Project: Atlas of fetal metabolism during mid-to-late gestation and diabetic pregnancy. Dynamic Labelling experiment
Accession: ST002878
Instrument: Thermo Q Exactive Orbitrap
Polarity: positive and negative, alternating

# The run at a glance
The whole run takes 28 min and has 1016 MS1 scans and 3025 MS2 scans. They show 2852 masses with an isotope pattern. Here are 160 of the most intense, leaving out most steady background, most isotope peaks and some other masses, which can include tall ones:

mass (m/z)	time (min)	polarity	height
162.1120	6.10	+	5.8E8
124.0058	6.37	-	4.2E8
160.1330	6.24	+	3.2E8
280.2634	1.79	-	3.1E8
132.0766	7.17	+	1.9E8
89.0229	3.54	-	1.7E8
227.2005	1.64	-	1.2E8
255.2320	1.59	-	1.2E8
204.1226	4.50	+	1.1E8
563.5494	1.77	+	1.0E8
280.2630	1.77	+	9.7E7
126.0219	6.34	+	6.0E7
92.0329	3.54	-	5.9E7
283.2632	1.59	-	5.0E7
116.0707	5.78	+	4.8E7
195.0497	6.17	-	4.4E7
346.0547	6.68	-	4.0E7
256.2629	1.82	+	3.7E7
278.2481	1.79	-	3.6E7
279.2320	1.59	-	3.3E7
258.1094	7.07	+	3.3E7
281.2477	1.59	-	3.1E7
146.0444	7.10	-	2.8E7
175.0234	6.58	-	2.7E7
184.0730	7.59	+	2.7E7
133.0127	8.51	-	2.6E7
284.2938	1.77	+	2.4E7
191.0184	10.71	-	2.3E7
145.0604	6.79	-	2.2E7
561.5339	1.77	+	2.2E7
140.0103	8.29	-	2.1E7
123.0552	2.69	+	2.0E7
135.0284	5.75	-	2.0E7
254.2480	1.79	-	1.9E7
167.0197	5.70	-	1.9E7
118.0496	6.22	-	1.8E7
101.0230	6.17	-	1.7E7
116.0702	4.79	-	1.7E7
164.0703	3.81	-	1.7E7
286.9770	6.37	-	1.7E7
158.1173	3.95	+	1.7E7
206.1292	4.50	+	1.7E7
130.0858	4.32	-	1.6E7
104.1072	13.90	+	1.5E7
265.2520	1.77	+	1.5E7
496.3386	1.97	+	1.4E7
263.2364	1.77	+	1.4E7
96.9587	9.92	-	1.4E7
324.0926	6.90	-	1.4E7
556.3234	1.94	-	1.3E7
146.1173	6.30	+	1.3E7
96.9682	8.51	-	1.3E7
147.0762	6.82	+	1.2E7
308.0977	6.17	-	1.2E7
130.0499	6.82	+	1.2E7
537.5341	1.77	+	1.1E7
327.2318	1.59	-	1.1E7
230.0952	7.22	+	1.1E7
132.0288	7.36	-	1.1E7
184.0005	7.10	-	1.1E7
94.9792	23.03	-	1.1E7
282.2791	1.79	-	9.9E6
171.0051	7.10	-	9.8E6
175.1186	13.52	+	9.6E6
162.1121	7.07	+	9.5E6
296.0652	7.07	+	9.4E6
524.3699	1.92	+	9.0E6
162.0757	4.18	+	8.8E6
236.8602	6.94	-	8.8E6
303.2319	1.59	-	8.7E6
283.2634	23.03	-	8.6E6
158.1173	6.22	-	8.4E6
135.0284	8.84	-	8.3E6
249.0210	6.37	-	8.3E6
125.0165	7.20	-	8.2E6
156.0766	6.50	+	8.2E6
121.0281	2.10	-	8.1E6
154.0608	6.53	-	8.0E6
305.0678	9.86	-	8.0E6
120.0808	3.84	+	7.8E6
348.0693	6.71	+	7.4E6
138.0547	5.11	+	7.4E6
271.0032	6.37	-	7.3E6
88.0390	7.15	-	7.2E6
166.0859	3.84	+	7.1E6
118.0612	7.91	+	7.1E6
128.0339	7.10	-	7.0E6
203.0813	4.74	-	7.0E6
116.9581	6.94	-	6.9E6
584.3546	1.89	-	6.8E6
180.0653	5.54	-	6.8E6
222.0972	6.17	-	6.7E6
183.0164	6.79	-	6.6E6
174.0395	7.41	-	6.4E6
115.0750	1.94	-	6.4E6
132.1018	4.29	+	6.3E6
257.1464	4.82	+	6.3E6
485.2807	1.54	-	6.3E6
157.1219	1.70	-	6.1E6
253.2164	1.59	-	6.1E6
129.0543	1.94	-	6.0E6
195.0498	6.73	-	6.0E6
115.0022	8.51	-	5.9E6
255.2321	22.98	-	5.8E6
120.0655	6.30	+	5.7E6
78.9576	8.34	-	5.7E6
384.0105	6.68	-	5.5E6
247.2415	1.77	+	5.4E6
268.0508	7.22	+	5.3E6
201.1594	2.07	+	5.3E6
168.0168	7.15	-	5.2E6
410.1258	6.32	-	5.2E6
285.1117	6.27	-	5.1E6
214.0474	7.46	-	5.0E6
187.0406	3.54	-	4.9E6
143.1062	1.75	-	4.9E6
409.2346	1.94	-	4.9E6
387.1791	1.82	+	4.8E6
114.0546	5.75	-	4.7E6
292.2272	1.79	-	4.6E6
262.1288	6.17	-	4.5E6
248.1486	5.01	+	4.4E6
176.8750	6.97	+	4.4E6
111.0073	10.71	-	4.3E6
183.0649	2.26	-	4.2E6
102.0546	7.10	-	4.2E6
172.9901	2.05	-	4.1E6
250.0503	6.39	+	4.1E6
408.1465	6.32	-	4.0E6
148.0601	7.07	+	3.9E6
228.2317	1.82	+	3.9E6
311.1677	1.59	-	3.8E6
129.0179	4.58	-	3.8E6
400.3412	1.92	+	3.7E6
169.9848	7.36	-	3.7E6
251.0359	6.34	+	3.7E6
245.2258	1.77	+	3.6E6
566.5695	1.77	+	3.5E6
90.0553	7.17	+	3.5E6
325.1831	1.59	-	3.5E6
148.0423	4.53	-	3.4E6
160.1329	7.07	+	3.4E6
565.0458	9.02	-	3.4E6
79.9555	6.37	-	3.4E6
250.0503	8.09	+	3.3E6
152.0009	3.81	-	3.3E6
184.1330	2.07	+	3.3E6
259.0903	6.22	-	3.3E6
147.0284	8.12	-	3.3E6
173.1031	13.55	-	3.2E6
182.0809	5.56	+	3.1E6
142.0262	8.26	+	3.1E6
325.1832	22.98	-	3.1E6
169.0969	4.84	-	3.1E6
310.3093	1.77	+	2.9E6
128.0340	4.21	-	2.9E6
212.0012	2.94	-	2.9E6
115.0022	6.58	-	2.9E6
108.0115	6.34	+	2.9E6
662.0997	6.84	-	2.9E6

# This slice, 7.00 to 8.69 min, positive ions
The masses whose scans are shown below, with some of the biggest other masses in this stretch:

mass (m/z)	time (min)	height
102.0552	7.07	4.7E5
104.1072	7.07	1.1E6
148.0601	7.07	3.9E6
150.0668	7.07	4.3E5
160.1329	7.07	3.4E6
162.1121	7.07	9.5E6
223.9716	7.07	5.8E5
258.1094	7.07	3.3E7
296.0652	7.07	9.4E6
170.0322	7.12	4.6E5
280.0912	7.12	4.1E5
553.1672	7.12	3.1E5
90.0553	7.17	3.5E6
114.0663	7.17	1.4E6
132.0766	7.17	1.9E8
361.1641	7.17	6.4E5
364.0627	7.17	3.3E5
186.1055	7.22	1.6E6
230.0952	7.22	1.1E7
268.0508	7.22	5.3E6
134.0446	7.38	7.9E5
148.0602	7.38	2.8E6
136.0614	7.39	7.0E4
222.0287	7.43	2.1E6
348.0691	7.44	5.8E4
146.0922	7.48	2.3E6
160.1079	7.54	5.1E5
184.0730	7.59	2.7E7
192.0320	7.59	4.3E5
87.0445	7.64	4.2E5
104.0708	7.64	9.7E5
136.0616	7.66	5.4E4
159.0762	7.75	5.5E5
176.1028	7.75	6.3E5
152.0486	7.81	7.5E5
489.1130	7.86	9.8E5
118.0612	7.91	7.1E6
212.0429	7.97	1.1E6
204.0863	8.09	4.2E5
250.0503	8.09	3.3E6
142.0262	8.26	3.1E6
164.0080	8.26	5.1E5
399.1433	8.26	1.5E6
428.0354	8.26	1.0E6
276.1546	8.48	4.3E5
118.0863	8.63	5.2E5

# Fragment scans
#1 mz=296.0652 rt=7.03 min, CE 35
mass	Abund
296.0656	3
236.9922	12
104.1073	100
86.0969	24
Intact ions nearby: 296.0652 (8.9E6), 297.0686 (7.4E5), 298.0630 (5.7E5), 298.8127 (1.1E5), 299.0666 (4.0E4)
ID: [M+K]+ of C8H20NO6P, probably Glycero-3-phosphocholine, C[N+](C)(C)CCOP(=O)([O-])OCC(O)CO. Class: Glycerophospholipids.
Fragment ions:
296.0656 = C8H20KNO6P+ (precursor)
236.9922 = C5H11KO6P+ (*CCOP(=O)([O-])OCC(O)CO)
104.1073 = C5H14NO+ choline
86.0969 = C5H12N+
Structure candidates for C8H20NO6P [M+K]+, most likely first:
Glycero-3-phosphocholine, C[N+](C)(C)CCOP(=O)([O-])OCC(O)CO: 0.87
none of these: 0.13

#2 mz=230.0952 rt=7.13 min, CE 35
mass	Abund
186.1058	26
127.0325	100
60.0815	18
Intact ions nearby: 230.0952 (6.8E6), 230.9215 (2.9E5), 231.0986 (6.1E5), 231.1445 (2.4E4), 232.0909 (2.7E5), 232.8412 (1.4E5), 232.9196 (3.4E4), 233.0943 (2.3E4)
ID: Neutral formula C9H15N3O2S ([M+H]+); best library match Ergothioneine, SMILES C[N+](C)(C)C(Cc1c[nH]c(=S)[nH]1)C(=O)[O-]. A positional isomer or stereoisomer could give the same spectrum.
Fragment ions:
186.1058 = C8H16N3S+
127.0325 = C5H7N2S+
60.0815 = C3H10N+ protonated trimethylamine

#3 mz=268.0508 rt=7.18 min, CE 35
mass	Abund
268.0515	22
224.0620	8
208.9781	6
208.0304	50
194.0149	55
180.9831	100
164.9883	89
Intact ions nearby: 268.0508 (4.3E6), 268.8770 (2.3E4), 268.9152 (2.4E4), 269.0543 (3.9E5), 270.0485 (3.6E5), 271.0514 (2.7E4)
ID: Appears at about the same time as scan 2, and the two masses fit one molecule, C9H15N3O2S, as [M+H]+ there and [M+K]+ here. [M+K]+ of C9H15N3O2S, probably Ergothioneine, C[N+](C)(C)C(Cc1cnc([S-])[nH]1)C(=O)O. Class: Carboxylic acids and derivatives. This ion alone may not settle the call.
Fragment ions:
268.0515 = C9H15KN3O2S+ (precursor)
224.0620 = C8H15KN3S+
208.9781 = C6H6KN2O2S+ (*C(Cc1cnc([S-])[nH]1)C(=O)O)
208.0304 = C7H11KN3S+
194.0149 = C6H9KN3S+
180.9831 = C5H6KN2OS+
164.9883 = C5H6KN2S+

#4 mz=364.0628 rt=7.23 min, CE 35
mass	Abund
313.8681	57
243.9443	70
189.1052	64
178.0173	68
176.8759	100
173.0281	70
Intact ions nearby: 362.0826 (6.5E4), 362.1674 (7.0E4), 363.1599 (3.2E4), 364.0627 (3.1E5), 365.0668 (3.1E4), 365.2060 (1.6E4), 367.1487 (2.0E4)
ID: Ion formula probably C11H19KNO10+. This ion alone may not settle the call. Some main peaks are unassigned, so the spectrum may be mixed.

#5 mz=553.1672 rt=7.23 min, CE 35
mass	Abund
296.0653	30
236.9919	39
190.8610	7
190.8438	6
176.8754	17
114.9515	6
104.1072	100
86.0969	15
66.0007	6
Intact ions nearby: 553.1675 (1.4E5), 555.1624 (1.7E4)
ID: This mass peaks at the same time as that of scan 1, and together they fit one molecule, C8H20NO6P, as [M+K]+ there and [2M+K]+ here. So this ion is probably C16H40KN2O12P2+.
Fragment ions:
104.1072 = C5H14NO+
86.0969 = C5H12N+

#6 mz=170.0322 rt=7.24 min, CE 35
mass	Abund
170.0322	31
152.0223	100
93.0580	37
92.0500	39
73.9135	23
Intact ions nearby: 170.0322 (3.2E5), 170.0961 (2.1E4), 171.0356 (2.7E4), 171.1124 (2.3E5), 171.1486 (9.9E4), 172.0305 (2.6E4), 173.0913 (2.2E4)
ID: [M+K]+ of C4H9N3O2, probably Creatine, CN(CC(=O)O)C(=N)N. Class: Carboxylic acids and derivatives. This ion alone may not settle the call.
Fragment ions:
170.0322 = C4H9KN3O2+ (precursor)
152.0223 = C4H7KN3O+

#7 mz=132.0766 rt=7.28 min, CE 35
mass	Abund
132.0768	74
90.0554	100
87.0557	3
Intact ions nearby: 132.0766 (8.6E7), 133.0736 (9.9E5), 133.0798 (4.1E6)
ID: Comes out with scan 6, and together they fit one molecule, C4H9N3O2, as [M+K]+ there and [M+H]+ here. [M+H]+ of C4H9N3O2, probably Creatine, CN(CC(=O)O)C(=N)N. Class: Carboxylic acids and derivatives.
Fragment ions:
132.0768 = C4H10N3O2+ (precursor)
90.0554 = C3H8NO2+
Structure candidates for C4H9N3O2 [M+H]+, most likely first:
Creatine, CN(CC(=O)O)C(=N)N: 0.86
none of these: 0.14

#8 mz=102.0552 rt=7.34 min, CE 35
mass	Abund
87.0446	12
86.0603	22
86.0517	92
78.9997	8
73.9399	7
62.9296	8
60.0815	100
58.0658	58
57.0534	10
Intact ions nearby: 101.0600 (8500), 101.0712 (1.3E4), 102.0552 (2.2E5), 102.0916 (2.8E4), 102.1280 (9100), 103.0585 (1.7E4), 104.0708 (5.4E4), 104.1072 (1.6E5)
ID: Ion formula probably C4H8NO2+. This scan alone may not settle the call. Some main peaks are unassigned, so the spectrum may be mixed.

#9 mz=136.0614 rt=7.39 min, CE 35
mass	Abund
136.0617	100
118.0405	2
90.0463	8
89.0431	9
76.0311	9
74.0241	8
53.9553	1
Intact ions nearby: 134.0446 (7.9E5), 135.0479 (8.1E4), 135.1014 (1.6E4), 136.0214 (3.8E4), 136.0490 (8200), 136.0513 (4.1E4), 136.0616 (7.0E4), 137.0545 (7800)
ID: Ion formula probably C5H6N5+. May be an in-source fragment. The spectrum may be mixed.

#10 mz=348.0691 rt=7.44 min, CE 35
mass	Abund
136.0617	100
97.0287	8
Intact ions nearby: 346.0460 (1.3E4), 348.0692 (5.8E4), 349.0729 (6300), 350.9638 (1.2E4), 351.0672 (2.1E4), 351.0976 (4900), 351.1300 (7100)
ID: [M+H]+ of C10H14N5O7P, probably adenosine 5'-monophosphate, Nc1ncnc2c1ncn2C1OC(COP(=O)(O)O)C(O)C1O.
Fragment ions:
136.0617 = C5H6N5+ protonated adenine
97.0287 = C5H5O2+
Structure candidates for C10H14N5O7P [M+H]+, most likely first:
adenosine 5'-monophosphate, Nc1ncnc2c1ncn2C1OC(COP(=O)(O)O)C(O)C1O: 0.87
none of these: 0.13

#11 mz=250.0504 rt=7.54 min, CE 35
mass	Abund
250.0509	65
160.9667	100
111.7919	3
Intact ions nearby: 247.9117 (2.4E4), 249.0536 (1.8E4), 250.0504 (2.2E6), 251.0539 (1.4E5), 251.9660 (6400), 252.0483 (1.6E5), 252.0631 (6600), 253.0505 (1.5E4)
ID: Composition C7H17KNO4S+; not identified further. This ion alone may not settle the call.
Fragment ions:
250.0509 = C7H17KNO4S+ (precursor)
160.9667 = C3H6KO3S+

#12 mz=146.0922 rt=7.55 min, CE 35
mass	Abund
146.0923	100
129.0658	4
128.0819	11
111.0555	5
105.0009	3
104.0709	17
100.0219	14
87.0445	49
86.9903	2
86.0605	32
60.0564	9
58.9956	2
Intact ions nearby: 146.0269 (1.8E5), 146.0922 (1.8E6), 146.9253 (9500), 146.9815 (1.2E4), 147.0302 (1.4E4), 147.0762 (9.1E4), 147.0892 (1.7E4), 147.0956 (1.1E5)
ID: Ion C5H12N3O2+, likely [M+H]+ of C5H11N3O2; structure open. Class: Carboxylic acids and derivatives.
Fragment ions:
146.0923 = C5H12N3O2+ (precursor)
129.0658 = C5H9N2O2+
128.0819 = C5H10N3O+
111.0555 = C5H7N2O+
104.0709 = C4H10NO2+
87.0445 = C4H7O2+
86.0605 = C4H8NO+

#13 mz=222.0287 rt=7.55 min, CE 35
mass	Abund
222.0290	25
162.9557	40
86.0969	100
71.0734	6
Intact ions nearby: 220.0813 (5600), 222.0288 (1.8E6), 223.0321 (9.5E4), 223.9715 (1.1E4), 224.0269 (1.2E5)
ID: [M+K]+ of C5H14NO4P: Phosphocholine, C[N+](C)(C)CCOP(=O)([O-])O.
Fragment ions:
222.0290 = C5H14KNO4P+ (precursor)
162.9557 = C2H5KO4P+
86.0969 = C5H12N+
Structure candidates for C5H14NO4P [M+K]+, most likely first:
Phosphocholine, C[N+](C)(C)CCOP(=O)([O-])O: 0.92
none of these: 0.08

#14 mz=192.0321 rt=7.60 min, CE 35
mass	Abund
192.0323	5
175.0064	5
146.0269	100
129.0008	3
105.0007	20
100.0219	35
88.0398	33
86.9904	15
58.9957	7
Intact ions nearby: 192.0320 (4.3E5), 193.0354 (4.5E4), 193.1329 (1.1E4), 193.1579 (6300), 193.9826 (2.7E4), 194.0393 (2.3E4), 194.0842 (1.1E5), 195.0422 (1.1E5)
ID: [M+H]+ of C6H9NO4S; best candidate, uncertain: 2-methyl-1,3-thiazolidine-2,4-dicarboxylic acid, CC1(C(=O)O)NC(C(=O)O)CS1. Class: Carboxylic acids and derivatives.
Fragment ions:
192.0323 = C6H10NO4S+ (precursor)
175.0064 = C6H7O4S+
146.0269 = C5H8NO2S+
105.0007 = C3H5O2S+
100.0219 = C4H6NS+
88.0398 = C3H6NO2+
86.9904 = C3H3OS+
58.9957 = C2H3S+
Structure candidates for C6H9NO4S [M+H]+, most likely first:
2-methyl-1,3-thiazolidine-2,4-dicarboxylic acid, CC1(C(=O)O)NC(C(=O)O)CS1: 0.50
2-(carboxymethyl)-1,3-thiazolidine-4-carboxylic acid, O=C(O)CC1NC(C(=O)O)CS1: 0.08
2-methyl-1,3-thiazolidine-2,5-dicarboxylic acid, CC1(C(=O)O)NCC(C(=O)O)S1: 0.05
thiomorpholine-3,5-dicarboxylic acid, O=C(O)C1CSCC(C(=O)O)N1: 0.04
none of these: 0.33

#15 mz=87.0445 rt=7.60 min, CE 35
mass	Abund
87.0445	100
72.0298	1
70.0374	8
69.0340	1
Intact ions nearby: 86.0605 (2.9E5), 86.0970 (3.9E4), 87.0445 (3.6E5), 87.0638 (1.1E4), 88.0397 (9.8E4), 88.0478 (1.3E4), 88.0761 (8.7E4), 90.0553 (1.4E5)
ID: Ion formula probably C4H7O2+.

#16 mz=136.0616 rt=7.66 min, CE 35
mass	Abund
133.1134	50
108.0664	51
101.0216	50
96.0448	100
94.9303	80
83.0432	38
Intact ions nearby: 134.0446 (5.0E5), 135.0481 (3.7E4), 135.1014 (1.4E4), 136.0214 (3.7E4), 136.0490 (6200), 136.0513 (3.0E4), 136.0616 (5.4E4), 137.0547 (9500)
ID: Ion formula probably C5H6N5+. This scan alone may not settle the call. Some main peaks are unassigned, so the spectrum may be mixed. The spectrum may be mixed.

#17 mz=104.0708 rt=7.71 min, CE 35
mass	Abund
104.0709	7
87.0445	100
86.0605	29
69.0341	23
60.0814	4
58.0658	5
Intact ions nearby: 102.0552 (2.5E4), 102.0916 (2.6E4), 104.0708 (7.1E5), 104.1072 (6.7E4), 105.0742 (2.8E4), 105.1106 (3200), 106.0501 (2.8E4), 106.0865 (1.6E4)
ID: gamma-Aminobutyric acid, C4H9NO2, [M+H]+, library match (level 2). SMILES NCCCC(=O)O Ambiguous: 3-aminoisobutanoic acid (CC(CN)C(=O)O) fits too.
Fragment ions:
104.0709 = C4H10NO2+ (precursor)
87.0445 = C4H7O2+
86.0605 = C4H8NO+
69.0341 = C4H5O+
60.0814 = C3H10N+

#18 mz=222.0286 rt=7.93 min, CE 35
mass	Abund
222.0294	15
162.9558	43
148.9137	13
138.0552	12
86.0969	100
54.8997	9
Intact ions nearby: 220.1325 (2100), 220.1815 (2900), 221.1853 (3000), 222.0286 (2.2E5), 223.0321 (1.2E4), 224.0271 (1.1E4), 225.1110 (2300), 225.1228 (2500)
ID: Ion formula probably C5H14KNO4P+.
Fragment ions:
222.0294 = C5H14KNO4P+ (precursor)
162.9558 = C2H5KO4P+
86.0969 = C5H12N+
Structure candidates for C5H14NO4P [M+K]+, most likely first:
Phosphocholine, C[N+](C)(C)CCOP(=O)([O-])O: 0.18
none of these: 0.82

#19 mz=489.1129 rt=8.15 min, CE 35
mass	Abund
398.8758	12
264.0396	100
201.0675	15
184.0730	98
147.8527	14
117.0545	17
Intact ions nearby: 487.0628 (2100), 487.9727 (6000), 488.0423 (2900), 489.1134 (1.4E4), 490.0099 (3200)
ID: Composition C14H27N4O11P2+; not identified further.
Fragment ions:
184.0730 = C5H15NO4P+
117.0545 = C5H9O3+

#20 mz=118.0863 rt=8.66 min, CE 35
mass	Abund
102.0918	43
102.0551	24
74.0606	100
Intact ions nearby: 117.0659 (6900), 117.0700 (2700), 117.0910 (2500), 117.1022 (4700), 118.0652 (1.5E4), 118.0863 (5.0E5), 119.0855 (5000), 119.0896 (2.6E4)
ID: Composition C5H12NO2+; not identified further.
Fragment ions:
102.0551 = C4H8NO2+
74.0606 = C3H8NO+

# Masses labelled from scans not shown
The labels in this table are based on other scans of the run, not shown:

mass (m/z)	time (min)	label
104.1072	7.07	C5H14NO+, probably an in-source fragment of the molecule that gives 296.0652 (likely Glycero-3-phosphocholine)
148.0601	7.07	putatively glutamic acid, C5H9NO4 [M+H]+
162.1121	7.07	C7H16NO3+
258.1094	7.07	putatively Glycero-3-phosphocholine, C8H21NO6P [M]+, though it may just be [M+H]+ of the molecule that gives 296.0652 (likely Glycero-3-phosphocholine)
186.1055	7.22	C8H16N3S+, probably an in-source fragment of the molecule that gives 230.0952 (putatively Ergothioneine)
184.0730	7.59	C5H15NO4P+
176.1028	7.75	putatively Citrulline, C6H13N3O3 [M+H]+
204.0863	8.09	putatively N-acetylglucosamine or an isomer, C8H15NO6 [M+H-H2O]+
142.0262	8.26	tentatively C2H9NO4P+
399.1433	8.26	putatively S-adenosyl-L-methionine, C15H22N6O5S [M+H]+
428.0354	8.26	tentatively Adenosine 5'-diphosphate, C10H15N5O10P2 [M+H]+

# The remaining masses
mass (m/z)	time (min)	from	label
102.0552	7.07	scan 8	tentatively C4H8NO2+ (the spectrum may be mixed)
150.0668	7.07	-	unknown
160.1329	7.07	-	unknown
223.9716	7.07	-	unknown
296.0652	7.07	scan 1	likely Glycero-3-phosphocholine, C8H20NO6P [M+K]+
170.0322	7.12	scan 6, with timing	probably [M+K]+ of the molecule that gives 132.0766 (likely Creatine)
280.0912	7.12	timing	probably [M+Na]+ of the molecule that gives 296.0652 (likely Glycero-3-phosphocholine)
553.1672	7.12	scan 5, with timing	probably [2M+K]+ of the molecule that gives 296.0652 (likely Glycero-3-phosphocholine)
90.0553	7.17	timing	probably an in-source fragment of the molecule that gives 132.0766 (likely Creatine)
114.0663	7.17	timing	probably [M+H-H2O]+ of the molecule that gives 132.0766 (likely Creatine)
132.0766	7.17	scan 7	likely Creatine, C4H9N3O2 [M+H]+
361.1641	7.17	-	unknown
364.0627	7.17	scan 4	tentatively C11H19KNO10+ (the spectrum may be mixed)
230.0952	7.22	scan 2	putatively Ergothioneine, C9H15N3O2S [M+H]+
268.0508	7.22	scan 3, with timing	probably [M+K]+ of the molecule that gives 230.0952 (putatively Ergothioneine)
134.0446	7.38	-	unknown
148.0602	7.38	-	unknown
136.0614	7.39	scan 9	tentatively C5H6N5+ (the spectrum may be mixed)
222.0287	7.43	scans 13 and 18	Phosphocholine, C5H14NO4P [M+K]+
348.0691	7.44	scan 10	likely adenosine 5'-monophosphate, C10H14N5O7P [M+H]+
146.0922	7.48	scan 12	probably C5H11N3O2 [M+H]+
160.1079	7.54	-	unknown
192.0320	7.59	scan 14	tentatively 2-methyl-1,3-thiazolidine-2,4-dicarboxylic acid, C6H9NO4S [M+H]+
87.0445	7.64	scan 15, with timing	probably [M+H-NH3]+ of the molecule that gives 104.0708 (putatively gamma-Aminobutyric acid or an isomer)
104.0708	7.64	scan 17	putatively gamma-Aminobutyric acid or an isomer, C4H9NO2 [M+H]+
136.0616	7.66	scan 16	tentatively C5H6N5+ (the spectrum may be mixed)
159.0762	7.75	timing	probably [M+H-NH3]+ of the molecule that gives 176.1028 (putatively Citrulline)
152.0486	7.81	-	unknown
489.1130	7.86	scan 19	C14H27N4O11P2+
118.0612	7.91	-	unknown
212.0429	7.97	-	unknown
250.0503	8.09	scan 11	probably C7H17KNO4S+
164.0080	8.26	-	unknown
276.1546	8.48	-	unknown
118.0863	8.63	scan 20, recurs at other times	C5H12NO2+ (perhaps background, or a peak's tail)

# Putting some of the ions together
- At 7.07 min, 4 masses probably come from one molecule, likely Glycero-3-phosphocholine (C8H20NO6P): 296.0652 [M+K]+, 280.0912 [M+Na]+, 553.1672 [2M+K]+ and 104.1072 fragment.
- At 7.17 min, 4 masses probably come from one molecule, likely Creatine (C4H9N3O2): 132.0766 [M+H]+, 170.0322 [M+K]+, 114.0663 [M+H-H2O]+ and 90.0553 fragment.
- At 7.22 min, 3 masses probably come from one molecule, putatively Ergothioneine (C9H15N3O2S): 230.0952 [M+H]+, 268.0508 [M+K]+ and 186.1055 fragment.
- At 7.64 min, 2 masses probably come from one molecule, putatively gamma-Aminobutyric acid or an isomer (C4H9NO2): 104.0708 [M+H]+ and 87.0445 [M+H-NH3]+.
- At 7.75 min, 2 masses probably come from one molecule, putatively Citrulline (C6H13N3O3): 176.1028 [M+H]+ and 159.0762 [M+H-NH3]+.